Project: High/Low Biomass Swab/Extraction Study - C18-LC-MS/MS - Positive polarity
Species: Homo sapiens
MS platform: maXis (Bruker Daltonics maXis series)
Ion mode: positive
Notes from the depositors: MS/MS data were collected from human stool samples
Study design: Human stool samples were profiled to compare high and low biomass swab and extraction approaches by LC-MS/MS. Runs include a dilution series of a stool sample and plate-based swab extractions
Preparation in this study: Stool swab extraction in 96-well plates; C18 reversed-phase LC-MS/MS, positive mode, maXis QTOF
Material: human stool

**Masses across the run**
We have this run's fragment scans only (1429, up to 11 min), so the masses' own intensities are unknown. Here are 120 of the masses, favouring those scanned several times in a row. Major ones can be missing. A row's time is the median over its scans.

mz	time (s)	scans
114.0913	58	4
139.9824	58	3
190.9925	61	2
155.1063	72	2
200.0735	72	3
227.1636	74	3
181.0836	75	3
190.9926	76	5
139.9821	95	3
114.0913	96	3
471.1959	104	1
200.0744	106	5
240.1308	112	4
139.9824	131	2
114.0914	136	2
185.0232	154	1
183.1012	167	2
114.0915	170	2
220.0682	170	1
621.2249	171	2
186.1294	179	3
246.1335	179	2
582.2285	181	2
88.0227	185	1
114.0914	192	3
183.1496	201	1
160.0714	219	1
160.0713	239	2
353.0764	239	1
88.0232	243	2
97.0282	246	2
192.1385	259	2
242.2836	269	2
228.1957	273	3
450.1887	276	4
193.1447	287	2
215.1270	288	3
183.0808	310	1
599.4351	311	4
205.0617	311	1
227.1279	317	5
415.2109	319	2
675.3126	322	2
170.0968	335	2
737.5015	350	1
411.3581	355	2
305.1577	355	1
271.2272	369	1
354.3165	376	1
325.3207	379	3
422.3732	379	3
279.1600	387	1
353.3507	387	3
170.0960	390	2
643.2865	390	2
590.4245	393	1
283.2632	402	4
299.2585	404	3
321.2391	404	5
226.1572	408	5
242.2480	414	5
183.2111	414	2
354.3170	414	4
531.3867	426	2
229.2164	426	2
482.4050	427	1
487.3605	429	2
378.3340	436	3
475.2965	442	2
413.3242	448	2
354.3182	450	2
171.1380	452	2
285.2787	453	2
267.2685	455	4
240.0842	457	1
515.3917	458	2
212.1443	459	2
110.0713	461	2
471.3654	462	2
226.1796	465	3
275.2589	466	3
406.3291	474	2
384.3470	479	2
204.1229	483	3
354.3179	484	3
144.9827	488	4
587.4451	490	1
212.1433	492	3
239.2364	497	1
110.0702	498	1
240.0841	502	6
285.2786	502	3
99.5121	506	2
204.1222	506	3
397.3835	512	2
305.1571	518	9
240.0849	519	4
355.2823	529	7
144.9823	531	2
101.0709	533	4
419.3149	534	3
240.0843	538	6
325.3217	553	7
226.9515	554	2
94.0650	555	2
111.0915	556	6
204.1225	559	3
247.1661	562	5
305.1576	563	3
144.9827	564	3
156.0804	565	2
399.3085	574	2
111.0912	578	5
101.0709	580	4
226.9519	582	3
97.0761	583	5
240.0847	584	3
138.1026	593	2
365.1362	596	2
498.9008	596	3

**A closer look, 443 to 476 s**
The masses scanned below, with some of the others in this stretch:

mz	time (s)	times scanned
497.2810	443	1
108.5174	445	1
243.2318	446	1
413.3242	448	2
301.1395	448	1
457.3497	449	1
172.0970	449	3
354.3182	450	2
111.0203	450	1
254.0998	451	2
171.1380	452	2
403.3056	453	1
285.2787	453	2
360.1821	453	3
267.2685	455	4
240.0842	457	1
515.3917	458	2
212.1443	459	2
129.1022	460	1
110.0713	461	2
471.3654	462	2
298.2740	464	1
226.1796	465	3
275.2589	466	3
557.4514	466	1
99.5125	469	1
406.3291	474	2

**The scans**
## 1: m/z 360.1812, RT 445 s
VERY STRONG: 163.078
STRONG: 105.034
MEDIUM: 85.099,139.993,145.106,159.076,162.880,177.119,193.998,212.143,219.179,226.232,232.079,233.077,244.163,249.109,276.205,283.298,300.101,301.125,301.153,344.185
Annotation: Best ion formula, uncertain: C20H26NO5+. A better scan would help confirm this. Some main peaks are unassigned, so the spectrum may be mixed.

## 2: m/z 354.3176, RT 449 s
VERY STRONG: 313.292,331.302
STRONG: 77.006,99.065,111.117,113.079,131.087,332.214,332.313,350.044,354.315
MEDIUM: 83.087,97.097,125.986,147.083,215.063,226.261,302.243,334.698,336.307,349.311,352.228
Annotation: Mass differences fit H2O to 336.307. By mass alone: 111.117 C8H15+, 83.087 C6H11+. No confident formula. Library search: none.

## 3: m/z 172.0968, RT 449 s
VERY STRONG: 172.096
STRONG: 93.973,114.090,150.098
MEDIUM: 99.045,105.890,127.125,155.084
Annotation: Best ion formula, uncertain: C8H14NO3+. A better scan would help confirm this.

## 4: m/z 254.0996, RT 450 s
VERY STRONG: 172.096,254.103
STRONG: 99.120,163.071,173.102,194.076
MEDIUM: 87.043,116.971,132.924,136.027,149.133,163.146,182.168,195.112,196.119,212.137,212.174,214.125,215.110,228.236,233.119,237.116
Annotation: Best ion formula, uncertain: C10H17NNaO5+. A better scan would help confirm this. Some main peaks are unassigned, so the spectrum may be mixed.

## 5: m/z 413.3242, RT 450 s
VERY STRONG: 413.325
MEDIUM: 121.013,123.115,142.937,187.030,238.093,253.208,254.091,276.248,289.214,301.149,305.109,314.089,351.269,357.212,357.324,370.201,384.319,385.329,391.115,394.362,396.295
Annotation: Ion formula C22H46NaO5+; adduct and structure open. Another ion of the same compound would help confirm this. Some main peaks are unassigned, so the spectrum may be mixed.

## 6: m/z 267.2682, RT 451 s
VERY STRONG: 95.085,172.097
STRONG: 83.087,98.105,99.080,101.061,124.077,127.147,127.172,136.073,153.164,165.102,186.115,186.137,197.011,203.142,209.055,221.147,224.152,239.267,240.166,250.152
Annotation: Best ion formula, uncertain: C18H35O+. A better scan would help confirm this. Some main peaks are unassigned, so the spectrum may be mixed.

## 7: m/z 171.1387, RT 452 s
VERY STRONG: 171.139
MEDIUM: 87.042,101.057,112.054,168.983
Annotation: Best ion formula, uncertain: C10H19O2+.

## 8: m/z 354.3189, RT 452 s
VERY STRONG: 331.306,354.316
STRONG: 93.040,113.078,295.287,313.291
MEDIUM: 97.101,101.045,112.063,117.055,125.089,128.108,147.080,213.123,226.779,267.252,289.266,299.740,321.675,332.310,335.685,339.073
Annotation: By mass alone: 117.055 C5H9O3+, 97.101 C7H13+. No confident formula. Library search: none.

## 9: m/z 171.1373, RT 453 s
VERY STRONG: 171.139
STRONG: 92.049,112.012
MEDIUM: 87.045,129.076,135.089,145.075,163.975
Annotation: Best ion formula, uncertain: C10H19O2+. A better scan would help confirm this.

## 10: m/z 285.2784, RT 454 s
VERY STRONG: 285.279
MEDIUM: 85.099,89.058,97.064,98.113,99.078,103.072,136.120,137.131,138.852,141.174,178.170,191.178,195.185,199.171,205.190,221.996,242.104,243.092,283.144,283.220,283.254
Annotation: Ion formula C18H37O2+; adduct and structure open. A better scan would help confirm this. Some main peaks are unassigned, so the spectrum may be mixed.

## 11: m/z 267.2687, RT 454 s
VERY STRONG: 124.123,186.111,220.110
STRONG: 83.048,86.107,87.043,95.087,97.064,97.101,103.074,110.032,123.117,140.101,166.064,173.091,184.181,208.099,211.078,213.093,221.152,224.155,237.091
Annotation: Ion formula C18H35O+; adduct and structure open. A better scan would help confirm this. Some main peaks are unassigned, so the spectrum may be mixed.

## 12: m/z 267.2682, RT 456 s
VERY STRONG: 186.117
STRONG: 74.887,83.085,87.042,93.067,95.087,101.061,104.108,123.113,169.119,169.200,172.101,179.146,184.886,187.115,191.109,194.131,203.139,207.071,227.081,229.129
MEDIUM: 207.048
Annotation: Ion formula C18H35O+; adduct and structure open. A better scan would help confirm this. Some main peaks are unassigned, so the spectrum may be mixed.

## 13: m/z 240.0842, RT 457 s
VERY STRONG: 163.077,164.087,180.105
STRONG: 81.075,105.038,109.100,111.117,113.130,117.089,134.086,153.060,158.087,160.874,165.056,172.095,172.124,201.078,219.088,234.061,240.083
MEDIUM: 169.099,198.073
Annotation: Mass differences fit C2H2O to 198.073. No confident formula. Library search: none.

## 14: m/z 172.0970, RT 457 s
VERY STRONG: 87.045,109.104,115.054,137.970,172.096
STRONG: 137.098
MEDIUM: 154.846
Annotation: Best ion formula, uncertain: C8H14NO3+.

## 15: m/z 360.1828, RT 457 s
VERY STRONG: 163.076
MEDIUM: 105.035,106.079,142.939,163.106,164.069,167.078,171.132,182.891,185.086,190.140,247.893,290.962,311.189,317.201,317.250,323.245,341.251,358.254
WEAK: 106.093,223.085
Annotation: Ion formula C20H26NO5+; adduct and structure open. A better scan would help confirm this.

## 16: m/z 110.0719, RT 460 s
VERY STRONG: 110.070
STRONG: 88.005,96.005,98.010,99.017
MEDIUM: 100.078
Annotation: Best ion formula, uncertain: C5H8N3+. A better scan would help confirm this. Some main peaks are unassigned, so the spectrum may be mixed.

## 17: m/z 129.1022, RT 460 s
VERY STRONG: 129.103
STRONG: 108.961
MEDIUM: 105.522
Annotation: Best ion formula, uncertain: C6H13N2O+. A better scan would help confirm this.

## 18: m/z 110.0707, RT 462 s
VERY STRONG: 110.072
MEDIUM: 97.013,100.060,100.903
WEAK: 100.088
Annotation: Best ion formula, uncertain: C5H8N3+. A better scan would help confirm this.

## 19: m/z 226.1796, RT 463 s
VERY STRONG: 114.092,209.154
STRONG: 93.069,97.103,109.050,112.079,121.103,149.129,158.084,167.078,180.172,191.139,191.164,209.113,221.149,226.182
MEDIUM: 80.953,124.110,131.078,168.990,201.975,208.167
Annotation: Best ion formula, uncertain: C13H24NO2+.

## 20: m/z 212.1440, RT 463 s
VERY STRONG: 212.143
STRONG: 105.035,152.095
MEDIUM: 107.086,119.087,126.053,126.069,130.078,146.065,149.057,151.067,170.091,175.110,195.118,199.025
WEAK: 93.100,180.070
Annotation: Mass differences fit NH3 to 195.118. By mass alone: 107.086 C8H11+. No confident formula. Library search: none.

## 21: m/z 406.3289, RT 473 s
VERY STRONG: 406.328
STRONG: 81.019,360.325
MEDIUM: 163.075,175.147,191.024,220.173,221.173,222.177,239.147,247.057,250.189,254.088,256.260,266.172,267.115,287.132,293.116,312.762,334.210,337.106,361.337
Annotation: Ion formula C23H45NNaO3+; adduct and structure open. Another ion of the same compound would help confirm this.

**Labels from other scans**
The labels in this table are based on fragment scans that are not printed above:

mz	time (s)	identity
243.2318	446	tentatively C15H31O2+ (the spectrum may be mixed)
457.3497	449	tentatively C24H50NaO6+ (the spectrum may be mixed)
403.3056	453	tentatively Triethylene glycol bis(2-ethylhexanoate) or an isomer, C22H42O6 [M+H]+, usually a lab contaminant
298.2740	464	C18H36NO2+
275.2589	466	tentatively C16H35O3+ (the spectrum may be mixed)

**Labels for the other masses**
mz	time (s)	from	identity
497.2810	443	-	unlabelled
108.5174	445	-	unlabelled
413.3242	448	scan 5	probably C22H46NaO5+ (the spectrum may be mixed)
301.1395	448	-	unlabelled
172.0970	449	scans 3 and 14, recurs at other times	tentatively C8H14NO3+ (perhaps background, or a peak's tail)
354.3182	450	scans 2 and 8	unlabelled
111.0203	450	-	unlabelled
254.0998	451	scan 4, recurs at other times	tentatively C10H17NNaO5+ (the spectrum may be mixed) (perhaps background, or a peak's tail)
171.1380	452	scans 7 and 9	tentatively C10H19O2+
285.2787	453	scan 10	probably C18H37O2+ (the spectrum may be mixed)
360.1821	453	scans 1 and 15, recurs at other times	tentatively C20H26NO5+ (the spectrum may be mixed) (perhaps background, or a peak's tail)
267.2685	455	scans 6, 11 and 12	tentatively C18H35O+ (the spectrum may be mixed)
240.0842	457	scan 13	unlabelled
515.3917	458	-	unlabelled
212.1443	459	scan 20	unlabelled
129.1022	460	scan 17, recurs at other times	tentatively C6H13N2O+ (perhaps background, or a peak's tail)
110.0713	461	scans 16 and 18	tentatively C5H8N3+ (the spectrum may be mixed)
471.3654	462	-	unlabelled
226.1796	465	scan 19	tentatively C13H24NO2+
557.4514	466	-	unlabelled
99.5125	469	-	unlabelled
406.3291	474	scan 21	probably C23H45NNaO3+